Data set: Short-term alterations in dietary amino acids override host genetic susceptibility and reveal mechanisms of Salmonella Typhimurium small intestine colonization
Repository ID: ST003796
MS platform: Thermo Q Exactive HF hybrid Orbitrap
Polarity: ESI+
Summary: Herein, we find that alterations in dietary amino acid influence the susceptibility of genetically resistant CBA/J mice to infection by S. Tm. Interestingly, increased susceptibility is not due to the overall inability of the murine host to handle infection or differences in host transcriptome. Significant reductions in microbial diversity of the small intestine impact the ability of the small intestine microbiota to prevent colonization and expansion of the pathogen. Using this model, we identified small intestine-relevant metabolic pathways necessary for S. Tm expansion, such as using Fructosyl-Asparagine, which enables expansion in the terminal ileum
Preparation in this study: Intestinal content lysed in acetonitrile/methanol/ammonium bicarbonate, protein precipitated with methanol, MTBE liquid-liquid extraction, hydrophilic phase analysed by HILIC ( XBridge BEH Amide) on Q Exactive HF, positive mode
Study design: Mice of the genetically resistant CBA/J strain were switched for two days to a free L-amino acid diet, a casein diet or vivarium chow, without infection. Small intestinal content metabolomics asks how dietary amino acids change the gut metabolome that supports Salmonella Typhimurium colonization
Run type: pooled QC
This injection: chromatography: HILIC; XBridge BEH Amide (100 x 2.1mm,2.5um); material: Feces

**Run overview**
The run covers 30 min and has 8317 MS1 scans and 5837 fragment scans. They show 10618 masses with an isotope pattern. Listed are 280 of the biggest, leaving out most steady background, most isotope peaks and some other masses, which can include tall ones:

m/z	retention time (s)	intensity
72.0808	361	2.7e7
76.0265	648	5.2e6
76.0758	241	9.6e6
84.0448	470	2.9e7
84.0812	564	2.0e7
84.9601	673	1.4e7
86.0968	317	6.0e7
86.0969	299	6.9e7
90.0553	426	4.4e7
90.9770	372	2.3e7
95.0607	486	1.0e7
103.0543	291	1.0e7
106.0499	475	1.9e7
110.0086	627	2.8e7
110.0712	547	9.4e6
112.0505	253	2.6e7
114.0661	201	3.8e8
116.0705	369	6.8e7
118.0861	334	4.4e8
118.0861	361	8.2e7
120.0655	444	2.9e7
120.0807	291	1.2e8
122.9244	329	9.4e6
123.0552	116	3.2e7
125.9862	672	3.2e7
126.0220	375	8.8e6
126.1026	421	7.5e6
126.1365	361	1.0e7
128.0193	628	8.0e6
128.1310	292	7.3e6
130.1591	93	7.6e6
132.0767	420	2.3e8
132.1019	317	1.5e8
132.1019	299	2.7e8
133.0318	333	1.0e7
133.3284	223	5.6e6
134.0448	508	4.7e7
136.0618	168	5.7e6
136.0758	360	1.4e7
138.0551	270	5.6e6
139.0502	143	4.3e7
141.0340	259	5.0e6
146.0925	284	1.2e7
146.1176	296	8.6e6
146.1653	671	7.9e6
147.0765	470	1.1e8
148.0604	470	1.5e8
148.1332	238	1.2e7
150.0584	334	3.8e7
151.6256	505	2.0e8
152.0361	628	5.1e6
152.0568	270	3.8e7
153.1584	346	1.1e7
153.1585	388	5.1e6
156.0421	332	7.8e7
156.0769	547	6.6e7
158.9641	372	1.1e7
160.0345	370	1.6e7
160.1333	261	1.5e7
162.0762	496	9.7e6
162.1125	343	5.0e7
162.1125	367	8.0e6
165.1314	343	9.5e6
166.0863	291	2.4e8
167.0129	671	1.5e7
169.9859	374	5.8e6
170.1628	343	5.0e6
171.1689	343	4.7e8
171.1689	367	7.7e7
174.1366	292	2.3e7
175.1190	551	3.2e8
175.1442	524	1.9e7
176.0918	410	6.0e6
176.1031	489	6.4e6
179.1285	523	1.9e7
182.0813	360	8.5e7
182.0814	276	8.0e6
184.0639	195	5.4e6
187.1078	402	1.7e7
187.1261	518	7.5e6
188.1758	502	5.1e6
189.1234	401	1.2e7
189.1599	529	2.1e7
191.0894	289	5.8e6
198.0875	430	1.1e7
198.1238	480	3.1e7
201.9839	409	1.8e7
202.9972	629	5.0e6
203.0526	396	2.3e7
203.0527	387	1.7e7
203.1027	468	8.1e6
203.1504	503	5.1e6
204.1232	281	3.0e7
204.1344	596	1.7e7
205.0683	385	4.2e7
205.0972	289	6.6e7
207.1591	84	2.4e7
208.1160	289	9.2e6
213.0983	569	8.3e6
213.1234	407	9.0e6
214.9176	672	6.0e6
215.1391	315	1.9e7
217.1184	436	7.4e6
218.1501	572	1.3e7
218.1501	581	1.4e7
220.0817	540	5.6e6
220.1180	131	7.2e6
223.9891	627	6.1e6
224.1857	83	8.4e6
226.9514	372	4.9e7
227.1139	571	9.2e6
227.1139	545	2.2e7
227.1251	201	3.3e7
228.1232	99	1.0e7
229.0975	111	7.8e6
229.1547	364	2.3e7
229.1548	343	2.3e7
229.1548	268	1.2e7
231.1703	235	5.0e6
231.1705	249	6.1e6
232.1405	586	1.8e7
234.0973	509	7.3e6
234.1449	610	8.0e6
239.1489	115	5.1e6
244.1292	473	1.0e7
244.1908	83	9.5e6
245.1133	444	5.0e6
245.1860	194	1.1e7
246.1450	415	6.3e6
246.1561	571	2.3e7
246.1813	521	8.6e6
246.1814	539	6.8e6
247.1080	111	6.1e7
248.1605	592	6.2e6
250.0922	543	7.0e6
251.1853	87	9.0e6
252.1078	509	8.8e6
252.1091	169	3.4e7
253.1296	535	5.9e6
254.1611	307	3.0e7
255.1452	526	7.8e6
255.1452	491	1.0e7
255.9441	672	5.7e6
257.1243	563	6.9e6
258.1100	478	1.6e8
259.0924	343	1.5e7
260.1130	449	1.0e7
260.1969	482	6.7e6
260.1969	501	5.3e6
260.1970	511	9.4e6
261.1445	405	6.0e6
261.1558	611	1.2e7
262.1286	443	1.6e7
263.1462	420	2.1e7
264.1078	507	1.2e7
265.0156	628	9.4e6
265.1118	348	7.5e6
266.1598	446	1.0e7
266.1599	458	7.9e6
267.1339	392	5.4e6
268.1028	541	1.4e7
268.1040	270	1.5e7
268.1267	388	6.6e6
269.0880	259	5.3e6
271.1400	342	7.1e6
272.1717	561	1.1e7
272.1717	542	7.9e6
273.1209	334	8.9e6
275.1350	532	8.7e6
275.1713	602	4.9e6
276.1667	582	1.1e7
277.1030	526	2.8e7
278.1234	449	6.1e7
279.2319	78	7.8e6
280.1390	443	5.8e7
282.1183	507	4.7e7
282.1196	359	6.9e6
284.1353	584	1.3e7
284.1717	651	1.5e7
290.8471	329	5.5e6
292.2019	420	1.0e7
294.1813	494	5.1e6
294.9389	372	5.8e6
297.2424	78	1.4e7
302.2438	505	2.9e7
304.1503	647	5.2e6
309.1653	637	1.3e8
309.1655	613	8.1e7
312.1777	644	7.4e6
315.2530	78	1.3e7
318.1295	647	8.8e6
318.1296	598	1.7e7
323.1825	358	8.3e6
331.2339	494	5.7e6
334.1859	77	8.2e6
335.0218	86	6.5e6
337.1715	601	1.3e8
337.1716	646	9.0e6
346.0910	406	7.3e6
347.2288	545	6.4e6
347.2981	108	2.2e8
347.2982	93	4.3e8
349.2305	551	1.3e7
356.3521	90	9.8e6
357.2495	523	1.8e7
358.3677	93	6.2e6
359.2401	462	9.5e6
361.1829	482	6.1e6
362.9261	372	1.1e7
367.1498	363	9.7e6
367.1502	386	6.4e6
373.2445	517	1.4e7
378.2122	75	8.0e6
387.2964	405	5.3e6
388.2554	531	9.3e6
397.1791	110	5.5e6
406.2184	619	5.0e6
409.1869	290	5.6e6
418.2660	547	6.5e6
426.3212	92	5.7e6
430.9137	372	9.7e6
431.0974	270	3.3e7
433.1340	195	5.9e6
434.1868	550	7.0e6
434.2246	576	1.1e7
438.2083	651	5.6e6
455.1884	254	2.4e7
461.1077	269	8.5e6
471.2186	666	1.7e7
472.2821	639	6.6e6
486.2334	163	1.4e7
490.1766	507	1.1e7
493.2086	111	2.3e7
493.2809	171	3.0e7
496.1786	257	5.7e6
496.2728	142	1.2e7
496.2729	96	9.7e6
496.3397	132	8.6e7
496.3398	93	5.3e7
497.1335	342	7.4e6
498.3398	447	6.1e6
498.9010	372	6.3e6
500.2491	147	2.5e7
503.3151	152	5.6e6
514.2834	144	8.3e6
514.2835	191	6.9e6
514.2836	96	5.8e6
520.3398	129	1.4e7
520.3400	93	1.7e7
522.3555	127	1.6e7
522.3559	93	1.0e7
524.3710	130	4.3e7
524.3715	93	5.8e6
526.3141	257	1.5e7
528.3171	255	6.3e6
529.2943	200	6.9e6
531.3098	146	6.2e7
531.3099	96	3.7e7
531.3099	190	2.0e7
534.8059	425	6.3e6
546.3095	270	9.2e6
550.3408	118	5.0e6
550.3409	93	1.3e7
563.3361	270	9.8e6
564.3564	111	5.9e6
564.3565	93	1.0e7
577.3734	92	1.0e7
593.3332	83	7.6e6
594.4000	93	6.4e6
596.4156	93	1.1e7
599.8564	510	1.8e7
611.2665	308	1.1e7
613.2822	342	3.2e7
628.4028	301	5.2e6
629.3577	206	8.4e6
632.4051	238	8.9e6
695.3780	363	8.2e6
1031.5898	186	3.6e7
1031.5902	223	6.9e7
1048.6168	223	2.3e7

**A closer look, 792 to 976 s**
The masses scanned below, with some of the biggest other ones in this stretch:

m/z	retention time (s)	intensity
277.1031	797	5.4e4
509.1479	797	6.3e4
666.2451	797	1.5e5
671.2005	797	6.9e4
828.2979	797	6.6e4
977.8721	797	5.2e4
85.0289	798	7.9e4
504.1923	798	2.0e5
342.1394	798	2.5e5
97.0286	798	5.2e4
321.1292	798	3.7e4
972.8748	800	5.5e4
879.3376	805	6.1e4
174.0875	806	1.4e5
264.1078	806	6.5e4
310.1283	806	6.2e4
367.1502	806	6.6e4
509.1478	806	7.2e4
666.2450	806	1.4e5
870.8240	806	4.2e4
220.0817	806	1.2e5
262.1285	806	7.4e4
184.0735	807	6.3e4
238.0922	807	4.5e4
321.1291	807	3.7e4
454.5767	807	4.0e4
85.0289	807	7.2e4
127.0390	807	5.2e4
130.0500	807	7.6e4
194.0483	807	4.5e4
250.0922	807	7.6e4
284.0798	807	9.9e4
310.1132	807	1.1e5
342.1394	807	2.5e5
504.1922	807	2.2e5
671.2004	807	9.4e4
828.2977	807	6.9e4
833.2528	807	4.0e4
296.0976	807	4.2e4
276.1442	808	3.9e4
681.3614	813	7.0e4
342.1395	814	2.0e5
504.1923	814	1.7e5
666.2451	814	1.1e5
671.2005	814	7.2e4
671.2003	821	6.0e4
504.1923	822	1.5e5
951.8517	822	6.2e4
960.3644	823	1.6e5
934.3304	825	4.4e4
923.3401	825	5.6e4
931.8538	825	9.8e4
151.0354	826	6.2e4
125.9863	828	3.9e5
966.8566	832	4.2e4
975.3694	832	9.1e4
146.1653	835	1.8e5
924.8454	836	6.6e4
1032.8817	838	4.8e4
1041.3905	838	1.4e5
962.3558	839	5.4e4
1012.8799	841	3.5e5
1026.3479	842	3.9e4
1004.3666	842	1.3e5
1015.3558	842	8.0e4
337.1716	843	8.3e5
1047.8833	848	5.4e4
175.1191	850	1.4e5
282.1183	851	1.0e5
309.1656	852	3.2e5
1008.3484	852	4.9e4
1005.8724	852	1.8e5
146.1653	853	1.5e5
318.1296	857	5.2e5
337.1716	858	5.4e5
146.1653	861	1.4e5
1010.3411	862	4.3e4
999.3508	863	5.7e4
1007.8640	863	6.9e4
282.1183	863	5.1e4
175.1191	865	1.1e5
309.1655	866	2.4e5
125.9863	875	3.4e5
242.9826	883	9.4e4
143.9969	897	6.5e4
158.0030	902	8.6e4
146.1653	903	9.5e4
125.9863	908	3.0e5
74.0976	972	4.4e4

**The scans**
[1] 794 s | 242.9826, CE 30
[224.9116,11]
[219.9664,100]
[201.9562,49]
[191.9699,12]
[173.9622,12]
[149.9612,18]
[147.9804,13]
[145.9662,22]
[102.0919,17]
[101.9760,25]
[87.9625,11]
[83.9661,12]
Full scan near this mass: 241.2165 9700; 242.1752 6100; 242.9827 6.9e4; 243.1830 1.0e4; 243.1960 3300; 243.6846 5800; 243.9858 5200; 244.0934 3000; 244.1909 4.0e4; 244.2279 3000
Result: Reads as inorganic or metal-containing ion. Estimated probability 0.80.

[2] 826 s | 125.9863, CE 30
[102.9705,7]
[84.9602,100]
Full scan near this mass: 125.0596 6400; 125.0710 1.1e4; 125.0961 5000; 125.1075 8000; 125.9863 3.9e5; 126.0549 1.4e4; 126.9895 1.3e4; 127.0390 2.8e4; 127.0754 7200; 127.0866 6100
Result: Probably not a sample metabolite as such: calcium adduct ion, CaC3H4NO2+. Estimated probability 0.65.

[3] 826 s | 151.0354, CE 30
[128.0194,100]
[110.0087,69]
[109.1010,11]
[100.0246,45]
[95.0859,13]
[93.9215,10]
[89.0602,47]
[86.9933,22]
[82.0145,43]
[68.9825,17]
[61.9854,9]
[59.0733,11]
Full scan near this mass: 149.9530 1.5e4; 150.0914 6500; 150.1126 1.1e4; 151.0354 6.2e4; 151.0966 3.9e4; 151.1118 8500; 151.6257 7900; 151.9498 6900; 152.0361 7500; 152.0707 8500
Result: Probably not a sample metabolite as such: magnesium adduct ion, MgC5H7N2O2+. Estimated probability 0.79. The spectrum may be mixed.

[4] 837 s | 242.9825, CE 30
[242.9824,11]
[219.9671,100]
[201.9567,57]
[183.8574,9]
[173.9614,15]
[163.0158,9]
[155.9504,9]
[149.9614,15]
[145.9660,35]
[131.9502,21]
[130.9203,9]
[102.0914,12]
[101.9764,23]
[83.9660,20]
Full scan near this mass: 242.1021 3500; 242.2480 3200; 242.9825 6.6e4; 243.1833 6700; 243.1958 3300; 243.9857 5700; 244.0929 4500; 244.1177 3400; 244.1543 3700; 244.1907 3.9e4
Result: Reads as inorganic or metal-containing ion. Estimated probability 0.80.

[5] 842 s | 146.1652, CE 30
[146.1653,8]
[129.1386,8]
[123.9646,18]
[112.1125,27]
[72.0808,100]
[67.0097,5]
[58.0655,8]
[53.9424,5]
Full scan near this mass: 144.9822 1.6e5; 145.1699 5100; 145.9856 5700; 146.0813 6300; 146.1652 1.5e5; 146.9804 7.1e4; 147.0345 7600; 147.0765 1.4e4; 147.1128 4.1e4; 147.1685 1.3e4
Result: spermidine, NCCCCNCCCN; C7H19N3, [M+H]+. No standard was run. Estimated probability 0.93.
Chance of each structure for C7H19N3 [M+H]+:
spermidine, NCCCCNCCCN 0.93
something else 0.07
Peak formulas, by exact mass:
58.0655 C3H8N+ (loss of C4H12N2)
72.0808 C4H10N+ from *CCCCN
129.1386 C7H17N2+ (loss of NH3)
146.1653 C7H20N3+ (precursor)

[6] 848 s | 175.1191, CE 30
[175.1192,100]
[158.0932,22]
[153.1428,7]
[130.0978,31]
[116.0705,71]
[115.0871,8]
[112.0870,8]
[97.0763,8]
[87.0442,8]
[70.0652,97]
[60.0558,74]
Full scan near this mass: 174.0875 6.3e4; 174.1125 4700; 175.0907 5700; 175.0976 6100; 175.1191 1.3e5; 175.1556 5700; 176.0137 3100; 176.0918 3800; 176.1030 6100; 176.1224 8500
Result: Arginine, C6H14N4O2, [M+H]+, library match (level 2). SMILES N=C(N)NCCCC(N)C(=O)O.
Peak formulas, by exact mass:
70.0652 C4H8N+
112.0870 C5H10N3+ (loss of CH5NO2)
115.0871 C5H11N2O+ (loss of CH4N2O)
116.0705 C5H10NO2+ from *CCCC(N)C(=O)O
130.0978 C5H12N3O+ (loss of CH3NO)
158.0932 C6H12N3O2+ (loss of NH3)
175.1192 C6H15N4O2+ (precursor)

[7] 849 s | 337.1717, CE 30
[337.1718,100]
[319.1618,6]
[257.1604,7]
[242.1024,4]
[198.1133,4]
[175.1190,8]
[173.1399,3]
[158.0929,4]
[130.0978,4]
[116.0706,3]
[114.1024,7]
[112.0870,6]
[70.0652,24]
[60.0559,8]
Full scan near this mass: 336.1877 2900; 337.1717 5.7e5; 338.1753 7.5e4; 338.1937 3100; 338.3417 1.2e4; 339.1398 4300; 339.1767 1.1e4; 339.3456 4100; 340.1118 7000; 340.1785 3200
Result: Ion C12H25N4O7+, likely [M+H]+ of C12H24N4O7; structure open. Estimated probability 1.00.
Chance of each structure for C12H24N4O7 [M+H]+:
N2-Fructopyranosylarginine, N=C(N)NCCCC(NCC1(O)OCC(O)C(O)C1O)C(=O)O 0.22
NC(N)=NCCCC(NCC(=O)C(O)C(O)C(O)CO)C(=O)O 0.09
NC(N)=NCCCC(NC1C(O)OC(CO)C(O)C1O)C(=O)O 0.05
something else 0.64
Peak formulas, by exact mass:
70.0652 C4H8N+
112.0870 C5H10N3+
114.1024 C5H12N3+
116.0706 C5H10NO2+
130.0978 C5H12N3O+
158.0929 C6H12N3O2+
173.1399 C7H17N4O+
175.1190 C6H15N4O2+
198.1133 C10H16NO3+
242.1024 C11H16NO5+
257.1604 C11H21N4O3+ (loss of CH4O4)
319.1618 C12H23N4O6+ (loss of H2O)
337.1718 C12H25N4O7+ (precursor)

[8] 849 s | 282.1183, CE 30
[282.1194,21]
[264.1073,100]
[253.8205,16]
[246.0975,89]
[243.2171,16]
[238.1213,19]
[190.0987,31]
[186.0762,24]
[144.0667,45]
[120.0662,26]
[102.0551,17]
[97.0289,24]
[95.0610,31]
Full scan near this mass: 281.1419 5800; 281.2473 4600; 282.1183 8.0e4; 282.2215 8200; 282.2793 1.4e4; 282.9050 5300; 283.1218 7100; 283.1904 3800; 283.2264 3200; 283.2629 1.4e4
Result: Ion C10H20NO8+, likely [M+H]+ of C10H19NO8; structure open. Estimated probability 0.98.
Chance of each structure for C10H19NO8 [M+H]+:
CC(O)C(NCC1(O)OCC(O)C(O)C1O)C(=O)O 0.13
CC(O)C(NC(C=O)C(O)C(O)C(O)CO)C(=O)O (in silico) 0.09
CC(O)C(N)C(=O)OC(C=O)C(O)C(O)C(O)CO 0.07
CC(OCC1OC(O)C(O)C(O)C1O)C(N)C(=O)O 0.05
something else 0.66
Peak formulas, by exact mass:
97.0289 C5H5O2+
102.0551 C4H8NO2+
120.0662 C4H10NO3+
186.0762 C8H12NO4+
246.0975 C10H16NO6+ (loss of 2 H2O)
264.1073 C10H18NO7+ (loss of H2O)
282.1194 C10H20NO8+ (precursor)

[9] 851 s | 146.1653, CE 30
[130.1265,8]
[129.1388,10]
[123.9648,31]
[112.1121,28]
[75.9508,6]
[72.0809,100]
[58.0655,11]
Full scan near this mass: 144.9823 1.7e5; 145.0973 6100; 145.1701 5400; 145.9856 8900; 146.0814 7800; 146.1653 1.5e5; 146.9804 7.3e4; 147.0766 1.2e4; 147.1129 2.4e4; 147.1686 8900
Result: spermidine, NCCCCNCCCN; C7H19N3, [M+H]+. No standard was run. Estimated probability 0.92.
Chance of each structure for C7H19N3 [M+H]+:
spermidine, NCCCCNCCCN 0.92
something else 0.08
Peak formulas, by exact mass:
58.0655 C3H8N+ (loss of C4H12N2)
72.0809 C4H10N+ from *CCCCN
129.1388 C7H17N2+ (loss of NH3)

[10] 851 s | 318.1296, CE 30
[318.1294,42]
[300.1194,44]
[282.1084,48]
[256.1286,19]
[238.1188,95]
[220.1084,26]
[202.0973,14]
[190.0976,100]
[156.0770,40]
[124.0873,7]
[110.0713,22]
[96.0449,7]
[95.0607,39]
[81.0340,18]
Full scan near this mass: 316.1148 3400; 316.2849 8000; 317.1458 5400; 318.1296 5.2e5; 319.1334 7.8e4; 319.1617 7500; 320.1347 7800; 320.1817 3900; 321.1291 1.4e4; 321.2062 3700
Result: Ion C12H20N3O7+, likely [M+H]+ of C12H19N3O7; structure open. Estimated probability 0.99.
Chance of each structure for C12H19N3O7 [M+H]+:
<small>D</small>-Fructose-<small>L</small>-histidine, O=C(O)C(Cc1cnc[nH]1)NCC(=O)C(O)C(O)C(O)CO 0.20
N-(1-Deoxy-1-fructosyl)histidine, O=C(O)C(Cc1c[nH]cn1)NCC1(O)OC(CO)C(O)C1O 0.12
O=C(O)C(Cc1cnc[nH]1)NCC1(O)OCC(O)C(O)C1O 0.05
something else 0.63
Peak formulas, by exact mass:
81.0340 C5H5O+
95.0607 C5H7N2+
96.0449 C5H6NO+
110.0713 C5H8N3+
124.0873 C6H10N3+
156.0770 C6H10N3O2+
190.0976 C10H12N3O+
202.0973 C11H12N3O+
220.1084 C11H14N3O2+
238.1188 C11H16N3O3+ (loss of CH4O4)
256.1286 C11H18N3O4+ (loss of CH2O3)
282.1084 C12H16N3O5+ (loss of 2 H2O)
300.1194 C12H18N3O6+ (loss of H2O)
318.1294 C12H20N3O7+ (precursor)

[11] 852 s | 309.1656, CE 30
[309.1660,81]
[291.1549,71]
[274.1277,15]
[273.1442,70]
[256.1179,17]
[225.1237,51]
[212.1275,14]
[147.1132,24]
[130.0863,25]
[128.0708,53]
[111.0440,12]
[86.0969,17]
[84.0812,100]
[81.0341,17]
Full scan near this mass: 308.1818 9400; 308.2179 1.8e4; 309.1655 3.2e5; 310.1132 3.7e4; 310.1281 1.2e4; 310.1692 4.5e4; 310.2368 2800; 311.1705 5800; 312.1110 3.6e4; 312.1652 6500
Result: Level 3: C12H24N2O7 | [M+H]+ | fructosyl-lysine or isomer | NC(CCCCNCC(=O)C(O)C(O)C(O)CO)C(=O)O.
Peak formulas, by exact mass:
81.0341 C5H5O+
84.0812 C5H10N+
86.0969 C5H12N+
111.0440 C6H7O2+
128.0708 C6H10NO2+
130.0863 C6H12NO2+
147.1132 C6H15N2O2+
212.1275 C11H18NO3+
225.1237 C11H17N2O3+
256.1179 C12H18NO5+ (loss of 2 H2O + NH3)
273.1442 C12H21N2O5+ (loss of 2 H2O)
291.1549 C12H23N2O6+ (loss of H2O)
309.1660 C12H25N2O7+ (precursor)

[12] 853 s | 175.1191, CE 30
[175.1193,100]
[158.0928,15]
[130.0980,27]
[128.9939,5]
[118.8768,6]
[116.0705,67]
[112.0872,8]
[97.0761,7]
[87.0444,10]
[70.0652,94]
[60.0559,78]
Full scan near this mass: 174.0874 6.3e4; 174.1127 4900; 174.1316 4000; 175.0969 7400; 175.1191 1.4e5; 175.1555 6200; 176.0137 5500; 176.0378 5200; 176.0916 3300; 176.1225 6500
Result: Putatively Arginine (C6H14N4O2, [M+H]+): N=C(N)NCCCC(N)C(=O)O.
Peak formulas, by exact mass:
70.0652 C4H8N+
116.0705 C5H10NO2+ from *CCCC(N)C(=O)O
130.0980 C5H12N3O+ (loss of CH3NO)
158.0928 C6H12N3O2+ (loss of NH3)
175.1193 C6H15N4O2+ (precursor)

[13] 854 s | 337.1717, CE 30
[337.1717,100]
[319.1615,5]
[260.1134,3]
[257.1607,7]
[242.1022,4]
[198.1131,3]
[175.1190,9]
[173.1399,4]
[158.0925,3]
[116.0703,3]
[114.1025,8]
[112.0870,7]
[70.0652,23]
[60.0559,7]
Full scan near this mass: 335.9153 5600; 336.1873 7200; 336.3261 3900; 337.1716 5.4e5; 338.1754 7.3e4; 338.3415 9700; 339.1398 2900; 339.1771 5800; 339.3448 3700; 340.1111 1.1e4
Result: Ion C12H25N4O7+, likely [M+H]+ of C12H24N4O7; structure open. Estimated probability 1.00.
Chance of each structure for C12H24N4O7 [M+H]+:
N2-Fructopyranosylarginine, N=C(N)NCCCC(NCC1(O)OCC(O)C(O)C1O)C(=O)O 0.22
NC(N)=NCCCC(NCC(=O)C(O)C(O)C(O)CO)C(=O)O 0.09
NC(N)=NCCCC(NC1C(O)OC(CO)C(O)C1O)C(=O)O 0.05
something else 0.64
Peak formulas, by exact mass:
70.0652 C4H8N+
112.0870 C5H10N3+
114.1025 C5H12N3+
116.0703 C5H10NO2+
158.0925 C6H12N3O2+
173.1399 C7H17N4O+
175.1190 C6H15N4O2+
198.1131 C10H16NO3+
242.1022 C11H16NO5+
257.1607 C11H21N4O3+ (loss of CH4O4)
260.1134 C11H18NO6+ (loss of CH7N3O)
319.1615 C12H23N4O6+ (loss of H2O)
337.1717 C12H25N4O7+ (precursor)

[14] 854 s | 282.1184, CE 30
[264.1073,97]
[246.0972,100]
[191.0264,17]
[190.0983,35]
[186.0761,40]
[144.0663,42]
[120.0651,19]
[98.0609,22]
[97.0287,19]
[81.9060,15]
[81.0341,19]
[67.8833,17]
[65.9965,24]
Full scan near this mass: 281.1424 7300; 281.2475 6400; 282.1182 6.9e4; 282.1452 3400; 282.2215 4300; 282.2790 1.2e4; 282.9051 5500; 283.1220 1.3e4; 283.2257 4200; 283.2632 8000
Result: Ion C10H20NO8+, likely [M+H]+ of C10H19NO8; structure open. Estimated probability 0.96.
Chance of each structure for C10H19NO8 [M+H]+:
CC(O)C(NCC1(O)OCC(O)C(O)C1O)C(=O)O 0.13
CC(O)C(NC(C=O)C(O)C(O)C(O)CO)C(=O)O (in silico) 0.09
CC(O)C(N)C(=O)OC(C=O)C(O)C(O)C(O)CO 0.07
CC(OCC1OC(O)C(O)C(O)C1O)C(N)C(=O)O 0.05
something else 0.66
Peak formulas, by exact mass:
81.0341 C5H5O+
97.0287 C5H5O2+
98.0609 C5H8NO+
120.0651 C4H10NO3+
144.0663 C6H10NO3+
186.0761 C8H12NO4+
246.0972 C10H16NO6+ (loss of 2 H2O)
264.1073 C10H18NO7+ (loss of H2O)

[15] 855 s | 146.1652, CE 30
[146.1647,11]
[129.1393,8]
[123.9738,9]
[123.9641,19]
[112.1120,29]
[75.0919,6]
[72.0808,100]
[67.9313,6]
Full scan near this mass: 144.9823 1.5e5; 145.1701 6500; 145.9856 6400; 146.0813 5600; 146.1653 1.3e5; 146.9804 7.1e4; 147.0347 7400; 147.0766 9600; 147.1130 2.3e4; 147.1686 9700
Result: spermidine, NCCCCNCCCN; C7H19N3, [M+H]+. No standard was run. Estimated probability 0.92. Likely class: Organonitrogen compounds.
Chance of each structure for C7H19N3 [M+H]+:
spermidine, NCCCCNCCCN 0.92
something else 0.08
Peak formulas, by exact mass:
72.0808 C4H10N+ from *CCCCN
75.0919 C3H11N2+ (loss of C4H9N)
129.1393 C7H17N2+ (loss of NH3)
146.1647 C7H20N3+ (precursor)

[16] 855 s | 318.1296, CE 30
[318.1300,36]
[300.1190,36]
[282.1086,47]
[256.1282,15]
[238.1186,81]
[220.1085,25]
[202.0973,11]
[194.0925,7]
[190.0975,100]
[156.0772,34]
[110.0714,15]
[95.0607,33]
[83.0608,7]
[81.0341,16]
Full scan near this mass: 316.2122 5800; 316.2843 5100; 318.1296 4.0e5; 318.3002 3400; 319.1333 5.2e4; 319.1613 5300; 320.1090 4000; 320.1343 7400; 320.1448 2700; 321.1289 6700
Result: Ion C12H20N3O7+, likely [M+H]+ of C12H19N3O7; structure open. Estimated probability 0.99. Likely class: Carboxylic acids and derivatives.
Chance of each structure for C12H19N3O7 [M+H]+:
<small>D</small>-Fructose-<small>L</small>-histidine, O=C(O)C(Cc1cnc[nH]1)NCC(=O)C(O)C(O)C(O)CO 0.20
N-(1-Deoxy-1-fructosyl)histidine, O=C(O)C(Cc1c[nH]cn1)NCC1(O)OC(CO)C(O)C1O 0.12
O=C(O)C(Cc1cnc[nH]1)NCC1(O)OCC(O)C(O)C1O 0.05
something else 0.63
Peak formulas, by exact mass:
81.0341 C5H5O+
83.0608 C4H7N2+
95.0607 C5H7N2+
110.0714 C5H8N3+
156.0772 C6H10N3O2+
190.0975 C10H12N3O+
194.0925 C9H12N3O2+
202.0973 C11H12N3O+
220.1085 C11H14N3O2+
238.1186 C11H16N3O3+ (loss of CH4O4)
282.1086 C12H16N3O5+ (loss of 2 H2O)
300.1190 C12H18N3O6+ (loss of H2O)
318.1300 C12H20N3O7+ (precursor)

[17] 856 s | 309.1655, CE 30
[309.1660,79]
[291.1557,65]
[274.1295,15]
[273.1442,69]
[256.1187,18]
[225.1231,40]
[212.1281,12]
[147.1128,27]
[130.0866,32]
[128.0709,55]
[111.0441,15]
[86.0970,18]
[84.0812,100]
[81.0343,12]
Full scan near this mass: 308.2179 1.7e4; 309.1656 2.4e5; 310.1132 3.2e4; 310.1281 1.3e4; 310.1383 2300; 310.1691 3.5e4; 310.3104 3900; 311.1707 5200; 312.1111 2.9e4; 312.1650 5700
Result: C12H24N2O7, [M+H]+: fructosyl-lysine or an isomer (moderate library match). NC(CCCCNCC(=O)C(O)C(O)C(O)CO)C(=O)O.
Peak formulas, by exact mass:
81.0343 C5H5O+
84.0812 C5H10N+
86.0970 C5H12N+
111.0441 C6H7O2+
128.0709 C6H10NO2+
130.0866 C6H12NO2+
147.1128 C6H15N2O2+
212.1281 C11H18NO3+
225.1231 C11H17N2O3+
256.1187 C12H18NO5+ (loss of 2 H2O + NH3)
273.1442 C12H21N2O5+ (loss of 2 H2O)
291.1557 C12H23N2O6+ (loss of H2O)
309.1660 C12H25N2O7+ (precursor)

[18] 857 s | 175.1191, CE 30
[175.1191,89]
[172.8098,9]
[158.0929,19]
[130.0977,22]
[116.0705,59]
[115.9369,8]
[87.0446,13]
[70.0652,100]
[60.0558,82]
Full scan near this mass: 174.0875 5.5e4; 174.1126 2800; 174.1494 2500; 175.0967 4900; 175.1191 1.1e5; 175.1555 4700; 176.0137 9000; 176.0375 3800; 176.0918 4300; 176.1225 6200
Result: C6H14N4O2, seen as [M+H]+. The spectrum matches Arginine, N=C(N)NCCCC(N)C(=O)O (MSI level 2).
Peak formulas, by exact mass:
70.0652 C4H8N+
116.0705 C5H10NO2+ from *CCCC(N)C(=O)O
130.0977 C5H12N3O+ (loss of CH3NO)
158.0929 C6H12N3O2+ (loss of NH3)
175.1191 C6H15N4O2+ (precursor)

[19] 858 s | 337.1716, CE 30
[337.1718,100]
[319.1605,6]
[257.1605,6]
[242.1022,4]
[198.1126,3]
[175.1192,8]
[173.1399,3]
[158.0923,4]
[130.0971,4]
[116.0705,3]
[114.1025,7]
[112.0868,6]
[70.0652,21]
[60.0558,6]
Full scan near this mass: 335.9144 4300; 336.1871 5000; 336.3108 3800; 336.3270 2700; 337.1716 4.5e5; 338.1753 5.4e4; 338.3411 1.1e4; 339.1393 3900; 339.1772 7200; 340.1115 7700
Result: Ion C12H25N4O7+, likely [M+H]+ of C12H24N4O7; structure open. Estimated probability 0.99.
Chance of each structure for C12H24N4O7 [M+H]+:
N2-Fructopyranosylarginine, N=C(N)NCCCC(NCC1(O)OCC(O)C(O)C1O)C(=O)O 0.22
NC(N)=NCCCC(NCC(=O)C(O)C(O)C(O)CO)C(=O)O 0.09
NC(N)=NCCCC(NC1C(O)OC(CO)C(O)C1O)C(=O)O 0.05
something else 0.64
Peak formulas, by exact mass:
70.0652 C4H8N+
112.0868 C5H10N3+
114.1025 C5H12N3+
116.0705 C5H10NO2+
130.0971 C5H12N3O+
158.0923 C6H12N3O2+
173.1399 C7H17N4O+
175.1192 C6H15N4O2+
198.1126 C10H16NO3+
242.1022 C11H16NO5+
257.1605 C11H21N4O3+ (loss of CH4O4)
319.1605 C12H23N4O6+ (loss of H2O)
337.1718 C12H25N4O7+ (precursor)

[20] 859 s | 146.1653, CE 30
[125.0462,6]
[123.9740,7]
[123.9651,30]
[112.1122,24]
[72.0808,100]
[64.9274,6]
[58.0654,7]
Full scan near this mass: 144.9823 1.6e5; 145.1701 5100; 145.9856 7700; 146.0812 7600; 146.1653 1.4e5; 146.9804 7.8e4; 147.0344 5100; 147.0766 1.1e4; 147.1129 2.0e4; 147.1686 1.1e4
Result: spermidine, NCCCCNCCCN; C7H19N3, [M+H]+. No standard was run. Estimated probability 0.91. Likely class: Organonitrogen compounds.
Chance of each structure for C7H19N3 [M+H]+:
spermidine, NCCCCNCCCN 0.91
something else 0.09
Peak formulas, by exact mass:
58.0654 C3H8N+ (loss of C4H12N2)
72.0808 C4H10N+ from *CCCCN

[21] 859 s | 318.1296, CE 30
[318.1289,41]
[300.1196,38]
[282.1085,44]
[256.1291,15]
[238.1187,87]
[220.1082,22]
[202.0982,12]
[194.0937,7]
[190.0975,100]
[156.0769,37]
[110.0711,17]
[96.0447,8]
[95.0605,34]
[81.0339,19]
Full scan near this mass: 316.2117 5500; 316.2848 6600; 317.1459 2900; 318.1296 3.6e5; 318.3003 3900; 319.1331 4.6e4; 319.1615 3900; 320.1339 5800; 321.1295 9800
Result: Ion C12H20N3O7+, likely [M+H]+ of C12H19N3O7; structure open. Estimated probability 0.99.
Chance of each structure for C12H19N3O7 [M+H]+:
<small>D</small>-Fructose-<small>L</small>-histidine, O=C(O)C(Cc1cnc[nH]1)NCC(=O)C(O)C(O)C(O)CO 0.20
N-(1-Deoxy-1-fructosyl)histidine, O=C(O)C(Cc1c[nH]cn1)NCC1(O)OC(CO)C(O)C1O 0.12
O=C(O)C(Cc1cnc[nH]1)NCC1(O)OCC(O)C(O)C1O 0.05
something else 0.63
Peak formulas, by exact mass:
81.0339 C5H5O+
95.0605 C5H7N2+
96.0447 C5H6NO+
110.0711 C5H8N3+
156.0769 C6H10N3O2+
190.0975 C10H12N3O+
202.0982 C11H12N3O+
220.1082 C11H14N3O2+
238.1187 C11H16N3O3+ (loss of CH4O4)
256.1291 C11H18N3O4+ (loss of CH2O3)
282.1085 C12H16N3O5+ (loss of 2 H2O)
300.1196 C12H18N3O6+ (loss of H2O)
318.1289 C12H20N3O7+ (precursor)

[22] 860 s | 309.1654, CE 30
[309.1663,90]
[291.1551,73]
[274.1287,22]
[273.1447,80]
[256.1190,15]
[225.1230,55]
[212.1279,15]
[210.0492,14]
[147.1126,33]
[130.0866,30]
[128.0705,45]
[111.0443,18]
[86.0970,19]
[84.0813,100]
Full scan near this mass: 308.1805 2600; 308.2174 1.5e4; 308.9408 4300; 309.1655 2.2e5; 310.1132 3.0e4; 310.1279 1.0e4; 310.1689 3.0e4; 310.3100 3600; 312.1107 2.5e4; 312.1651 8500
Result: Formula C12H24N2O7, ion [M+H]+. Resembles fructosyl-lysine (C(NCCCCC(N)C(=O)O)C(=O)C(O)C(O)C(O)CO) but not peak for peak; possibly an isomer.
Peak formulas, by exact mass:
84.0813 C5H10N+
86.0970 C5H12N+
111.0443 C6H7O2+
128.0705 C6H10NO2+
130.0866 C6H12NO2+
147.1126 C6H15N2O2+
212.1279 C11H18NO3+
225.1230 C11H17N2O3+
256.1190 C12H18NO5+ (loss of 2 H2O + NH3)
273.1447 C12H21N2O5+ (loss of 2 H2O)
291.1551 C12H23N2O6+ (loss of H2O)
309.1663 C12H25N2O7+ (precursor)

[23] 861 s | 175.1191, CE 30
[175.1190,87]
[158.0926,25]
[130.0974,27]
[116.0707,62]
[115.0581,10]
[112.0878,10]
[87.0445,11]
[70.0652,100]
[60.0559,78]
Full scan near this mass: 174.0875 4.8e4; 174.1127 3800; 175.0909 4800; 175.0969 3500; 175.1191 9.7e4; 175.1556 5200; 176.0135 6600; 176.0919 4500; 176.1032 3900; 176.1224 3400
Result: [M+H]+, C6H14N4O2, N=C(N)NCCCC(N)C(=O)O, Arginine [level 2].
Peak formulas, by exact mass:
70.0652 C4H8N+
116.0707 C5H10NO2+ from *CCCC(N)C(=O)O
130.0974 C5H12N3O+ (loss of CH3NO)
158.0926 C6H12N3O2+ (loss of NH3)
175.1190 C6H15N4O2+ (precursor)

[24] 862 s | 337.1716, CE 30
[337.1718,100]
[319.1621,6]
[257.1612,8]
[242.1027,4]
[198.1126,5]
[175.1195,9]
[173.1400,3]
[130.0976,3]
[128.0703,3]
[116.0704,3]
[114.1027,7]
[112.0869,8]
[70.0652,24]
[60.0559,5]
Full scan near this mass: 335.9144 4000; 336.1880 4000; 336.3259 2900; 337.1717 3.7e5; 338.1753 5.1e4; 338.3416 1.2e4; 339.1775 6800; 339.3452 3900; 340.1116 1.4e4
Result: Ion C12H25N4O7+, likely [M+H]+ of C12H24N4O7; structure open. Estimated probability 0.99.
Chance of each structure for C12H24N4O7 [M+H]+:
N2-Fructopyranosylarginine, N=C(N)NCCCC(NCC1(O)OCC(O)C(O)C1O)C(=O)O 0.22
NC(N)=NCCCC(NCC(=O)C(O)C(O)C(O)CO)C(=O)O 0.09
NC(N)=NCCCC(NC1C(O)OC(CO)C(O)C1O)C(=O)O 0.05
something else 0.64
Peak formulas, by exact mass:
70.0652 C4H8N+
112.0869 C5H10N3+
114.1027 C5H12N3+
116.0704 C5H10NO2+
128.0703 C6H10NO2+
130.0976 C5H12N3O+
173.1400 C7H17N4O+
175.1195 C6H15N4O2+
198.1126 C10H16NO3+
242.1027 C11H16NO5+
257.1612 C11H21N4O3+ (loss of CH4O4)
319.1621 C12H23N4O6+ (loss of H2O)
337.1718 C12H25N4O7+ (precursor)

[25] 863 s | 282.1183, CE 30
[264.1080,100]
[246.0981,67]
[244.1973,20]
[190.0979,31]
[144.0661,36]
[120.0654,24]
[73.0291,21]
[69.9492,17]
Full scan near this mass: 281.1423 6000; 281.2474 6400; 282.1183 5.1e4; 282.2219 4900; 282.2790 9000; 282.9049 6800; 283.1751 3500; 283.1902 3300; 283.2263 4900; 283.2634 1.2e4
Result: Ion C10H20NO8+, likely [M+H]+ of C10H19NO8; structure open. Estimated probability 0.93.
Chance of each structure for C10H19NO8 [M+H]+:
CC(O)C(NC(C=O)C(O)C(O)C(O)CO)C(=O)O (in silico) 0.13
CC(O)C(N)C(=O)OC(C=O)C(O)C(O)C(O)CO 0.06
CC(OCC1OC(O)C(O)C(O)C1O)C(N)C(=O)O 0.05
something else 0.76
Peak formulas, by exact mass:
73.0291 C3H5O2+
120.0654 C4H10NO3+
144.0661 C6H10NO3+
246.0981 C10H16NO6+ (loss of 2 H2O)
264.1080 C10H18NO7+ (loss of H2O)

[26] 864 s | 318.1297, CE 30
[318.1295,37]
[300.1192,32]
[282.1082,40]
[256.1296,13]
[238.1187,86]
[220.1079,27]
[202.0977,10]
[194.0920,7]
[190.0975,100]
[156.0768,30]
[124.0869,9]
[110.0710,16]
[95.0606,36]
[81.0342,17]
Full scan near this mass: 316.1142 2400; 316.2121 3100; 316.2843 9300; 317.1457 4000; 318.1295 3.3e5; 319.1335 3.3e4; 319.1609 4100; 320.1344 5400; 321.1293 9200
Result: Ion C12H20N3O7+, likely [M+H]+ of C12H19N3O7; structure open. Estimated probability 0.99.
Chance of each structure for C12H19N3O7 [M+H]+:
<small>D</small>-Fructose-<small>L</small>-histidine, O=C(O)C(Cc1cnc[nH]1)NCC(=O)C(O)C(O)C(O)CO 0.20
N-(1-Deoxy-1-fructosyl)histidine, O=C(O)C(Cc1c[nH]cn1)NCC1(O)OC(CO)C(O)C1O 0.12
O=C(O)C(Cc1cnc[nH]1)NCC1(O)OCC(O)C(O)C1O 0.05
something else 0.63
Peak formulas, by exact mass:
81.0342 C5H5O+
95.0606 C5H7N2+
110.0710 C5H8N3+
124.0869 C6H10N3+
156.0768 C6H10N3O2+
190.0975 C10H12N3O+
194.0920 C9H12N3O2+
202.0977 C11H12N3O+
220.1079 C11H14N3O2+
238.1187 C11H16N3O3+ (loss of CH4O4)
256.1296 C11H18N3O4+ (loss of CH2O3)
282.1082 C12H16N3O5+ (loss of 2 H2O)
300.1192 C12H18N3O6+ (loss of H2O)
318.1295 C12H20N3O7+ (precursor)

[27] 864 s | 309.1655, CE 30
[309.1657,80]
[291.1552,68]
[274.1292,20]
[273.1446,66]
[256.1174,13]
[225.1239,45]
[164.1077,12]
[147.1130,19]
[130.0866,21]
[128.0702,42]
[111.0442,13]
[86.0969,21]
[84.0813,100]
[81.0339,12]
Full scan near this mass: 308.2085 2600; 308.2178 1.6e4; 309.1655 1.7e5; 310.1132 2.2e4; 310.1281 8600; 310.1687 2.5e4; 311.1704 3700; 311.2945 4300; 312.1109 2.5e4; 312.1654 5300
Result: [M+H]+ of C12H24N2O7. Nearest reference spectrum fructosyl-lysine, NC(CCCCNCC(=O)C(O)C(O)C(O)CO)C(=O)O; the fit is partial, so an isomer is as likely.
Peak formulas, by exact mass:
81.0339 C5H5O+
84.0813 C5H10N+
86.0969 C5H12N+
111.0442 C6H7O2+
128.0702 C6H10NO2+
130.0866 C6H12NO2+
147.1130 C6H15N2O2+
164.1077 C10H14NO+
225.1239 C11H17N2O3+
256.1174 C12H18NO5+ (loss of 2 H2O + NH3)
273.1446 C12H21N2O5+ (loss of 2 H2O)
291.1552 C12H23N2O6+ (loss of H2O)
309.1657 C12H25N2O7+ (precursor)

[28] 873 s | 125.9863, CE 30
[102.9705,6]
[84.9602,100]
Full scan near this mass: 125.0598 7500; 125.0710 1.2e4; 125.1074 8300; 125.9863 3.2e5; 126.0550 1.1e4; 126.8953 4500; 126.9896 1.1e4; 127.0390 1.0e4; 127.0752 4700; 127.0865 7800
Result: Probably not a sample metabolite as such: calcium adduct ion, CaC3H4NO2+. Estimated probability 0.65.

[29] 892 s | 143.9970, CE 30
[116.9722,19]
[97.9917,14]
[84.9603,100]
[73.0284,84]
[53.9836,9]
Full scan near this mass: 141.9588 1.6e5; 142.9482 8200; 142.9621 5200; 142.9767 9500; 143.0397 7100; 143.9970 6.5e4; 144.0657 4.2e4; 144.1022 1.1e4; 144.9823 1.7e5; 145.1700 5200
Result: Losses from the precursor: CH2O2 to 97.9917. Formula: undetermined. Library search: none.

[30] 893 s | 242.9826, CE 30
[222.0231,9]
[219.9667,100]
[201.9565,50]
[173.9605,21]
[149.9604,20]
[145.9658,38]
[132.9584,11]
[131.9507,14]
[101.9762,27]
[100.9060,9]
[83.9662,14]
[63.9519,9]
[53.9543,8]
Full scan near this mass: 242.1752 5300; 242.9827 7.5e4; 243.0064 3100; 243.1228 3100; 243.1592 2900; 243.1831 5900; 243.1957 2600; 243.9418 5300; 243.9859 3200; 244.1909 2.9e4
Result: Reads as inorganic or metal-containing ion. Estimated probability 0.80.

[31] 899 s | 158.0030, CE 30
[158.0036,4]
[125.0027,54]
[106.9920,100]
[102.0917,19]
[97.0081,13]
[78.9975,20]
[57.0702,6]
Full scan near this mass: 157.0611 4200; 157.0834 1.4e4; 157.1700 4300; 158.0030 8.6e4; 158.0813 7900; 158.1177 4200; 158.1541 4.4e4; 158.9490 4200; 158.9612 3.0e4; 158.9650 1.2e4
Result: Formula: undetermined. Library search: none.

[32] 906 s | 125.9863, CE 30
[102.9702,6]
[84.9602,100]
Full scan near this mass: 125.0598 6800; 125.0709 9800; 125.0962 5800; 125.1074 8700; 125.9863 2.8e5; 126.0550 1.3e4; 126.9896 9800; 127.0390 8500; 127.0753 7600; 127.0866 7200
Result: Probably not a sample metabolite as such: calcium adduct ion, CaC3H4NO2+. Estimated probability 0.65.

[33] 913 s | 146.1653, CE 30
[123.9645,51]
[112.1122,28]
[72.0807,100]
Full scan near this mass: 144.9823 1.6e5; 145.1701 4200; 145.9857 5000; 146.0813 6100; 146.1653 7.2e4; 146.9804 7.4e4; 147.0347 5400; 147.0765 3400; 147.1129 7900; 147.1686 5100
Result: Likely spermidine, NCCCCNCCCN (C7H19N3, [M+H]+). Estimated probability 0.82.
Chance of each structure for C7H19N3 [M+H]+:
spermidine, NCCCCNCCCN 0.82
something else 0.18
Peak formulas, by exact mass:
72.0807 C4H10N+ from *CCCCN

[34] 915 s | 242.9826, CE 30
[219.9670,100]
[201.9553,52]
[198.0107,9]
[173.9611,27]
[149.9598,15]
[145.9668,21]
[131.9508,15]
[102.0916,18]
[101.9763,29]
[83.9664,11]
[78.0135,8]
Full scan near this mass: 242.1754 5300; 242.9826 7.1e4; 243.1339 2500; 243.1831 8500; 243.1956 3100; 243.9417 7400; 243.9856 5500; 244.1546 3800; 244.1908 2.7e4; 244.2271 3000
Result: Reads as inorganic or metal-containing ion. Estimated probability 0.80.

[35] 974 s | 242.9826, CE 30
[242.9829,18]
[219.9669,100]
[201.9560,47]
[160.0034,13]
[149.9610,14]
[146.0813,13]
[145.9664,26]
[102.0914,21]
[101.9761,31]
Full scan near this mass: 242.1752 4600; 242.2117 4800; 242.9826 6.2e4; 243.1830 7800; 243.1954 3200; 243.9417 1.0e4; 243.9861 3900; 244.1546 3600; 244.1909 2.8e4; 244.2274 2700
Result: Reads as inorganic or metal-containing ion. Estimated probability 0.80.

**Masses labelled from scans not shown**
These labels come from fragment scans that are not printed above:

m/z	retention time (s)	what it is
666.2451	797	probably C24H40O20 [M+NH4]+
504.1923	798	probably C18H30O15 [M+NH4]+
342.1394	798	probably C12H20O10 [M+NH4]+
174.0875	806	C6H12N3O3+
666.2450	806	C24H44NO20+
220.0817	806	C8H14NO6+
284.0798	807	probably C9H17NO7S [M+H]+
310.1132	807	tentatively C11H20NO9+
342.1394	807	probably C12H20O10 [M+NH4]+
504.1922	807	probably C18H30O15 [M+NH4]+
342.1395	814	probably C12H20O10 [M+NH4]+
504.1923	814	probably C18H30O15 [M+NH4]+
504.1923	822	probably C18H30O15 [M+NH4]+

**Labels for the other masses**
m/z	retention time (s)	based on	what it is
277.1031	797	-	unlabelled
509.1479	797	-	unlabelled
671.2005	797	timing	probably [M+Na]+ of the molecule that gives 666.2451 (C24H40O20)
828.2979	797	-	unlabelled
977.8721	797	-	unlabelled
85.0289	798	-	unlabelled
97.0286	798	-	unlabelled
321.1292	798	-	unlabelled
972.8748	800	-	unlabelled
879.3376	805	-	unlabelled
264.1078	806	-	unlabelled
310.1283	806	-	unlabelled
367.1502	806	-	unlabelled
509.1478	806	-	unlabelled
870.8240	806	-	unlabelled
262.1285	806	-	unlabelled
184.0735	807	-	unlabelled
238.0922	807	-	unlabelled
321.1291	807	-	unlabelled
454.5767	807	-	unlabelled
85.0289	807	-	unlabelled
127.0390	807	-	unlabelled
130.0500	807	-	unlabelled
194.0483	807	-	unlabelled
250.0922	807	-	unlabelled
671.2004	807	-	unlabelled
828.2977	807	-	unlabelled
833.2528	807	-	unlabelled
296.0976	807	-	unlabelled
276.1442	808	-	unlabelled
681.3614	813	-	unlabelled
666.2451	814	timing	probably [2M+NH4]+ of the molecule that gives 342.1395 (C12H20O10)
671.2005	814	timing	probably [2M+Na]+ of the molecule that gives 342.1395 (C12H20O10)
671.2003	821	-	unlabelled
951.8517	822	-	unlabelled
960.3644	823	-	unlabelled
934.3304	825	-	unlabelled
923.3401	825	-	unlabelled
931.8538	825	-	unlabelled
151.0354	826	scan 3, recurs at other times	probably a magnesium adduct ion (perhaps background, or a peak's tail)
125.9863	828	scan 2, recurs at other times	probably a calcium adduct ion (perhaps background, or a peak's tail)
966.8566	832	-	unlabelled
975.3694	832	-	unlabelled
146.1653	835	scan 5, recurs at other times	spermidine, C7H19N3 [M+H]+ (perhaps background, or a peak's tail)
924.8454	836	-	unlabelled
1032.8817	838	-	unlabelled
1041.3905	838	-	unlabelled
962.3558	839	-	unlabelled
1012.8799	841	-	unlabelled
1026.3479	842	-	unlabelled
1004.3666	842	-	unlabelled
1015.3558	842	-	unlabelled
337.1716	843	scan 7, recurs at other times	probably C12H24N4O7 [M+H]+ (perhaps background, or a peak's tail)
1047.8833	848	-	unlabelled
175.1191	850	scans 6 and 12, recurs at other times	putatively Arginine, C6H14N4O2 [M+H]+ (perhaps background, or a peak's tail)
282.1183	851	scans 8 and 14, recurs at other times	probably C10H19NO8 [M+H]+ (perhaps background, or a peak's tail)
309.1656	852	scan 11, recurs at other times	tentatively fructosyl-lysine or an isomer, C12H24N2O7 [M+H]+ (perhaps background, or a peak's tail)
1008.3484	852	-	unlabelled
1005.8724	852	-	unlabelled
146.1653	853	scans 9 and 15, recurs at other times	spermidine, C7H19N3 [M+H]+ (perhaps background, or a peak's tail)
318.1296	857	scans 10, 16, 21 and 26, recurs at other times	probably C12H19N3O7 [M+H]+ (perhaps background, or a peak's tail)
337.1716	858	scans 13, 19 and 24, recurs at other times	probably C12H24N4O7 [M+H]+ (perhaps background, or a peak's tail)
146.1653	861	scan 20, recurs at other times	spermidine, C7H19N3 [M+H]+ (perhaps background, or a peak's tail)
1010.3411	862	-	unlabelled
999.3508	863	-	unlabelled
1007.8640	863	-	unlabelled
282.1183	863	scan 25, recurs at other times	probably C10H19NO8 [M+H]+ (perhaps background, or a peak's tail)
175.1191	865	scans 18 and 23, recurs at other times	putatively Arginine, C6H14N4O2 [M+H]+ (perhaps background, or a peak's tail)
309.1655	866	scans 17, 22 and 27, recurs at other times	tentatively fructosyl-lysine or an isomer, C12H24N2O7 [M+H]+ (perhaps background, or a peak's tail)
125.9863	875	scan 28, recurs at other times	probably a calcium adduct ion (perhaps background, or a peak's tail)
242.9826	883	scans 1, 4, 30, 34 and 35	probably an inorganic or metal-containing ion
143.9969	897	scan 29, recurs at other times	unlabelled (perhaps background, or a peak's tail)
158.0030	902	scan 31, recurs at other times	unlabelled (perhaps background, or a peak's tail)
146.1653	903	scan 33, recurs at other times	likely spermidine, C7H19N3 [M+H]+ (perhaps background, or a peak's tail)
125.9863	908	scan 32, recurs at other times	probably a calcium adduct ion (perhaps background, or a peak's tail)
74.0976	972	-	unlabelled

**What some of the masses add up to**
- At 797 s, 2 masses probably come from one molecule, C24H40O20: 666.2451 [M+NH4]+ and 671.2005 [M+Na]+.
- At 814 s, 3 masses probably come from one molecule, C12H20O10: 342.1395 [M+NH4]+, 671.2005 [2M+Na]+ and 666.2451 [2M+NH4]+.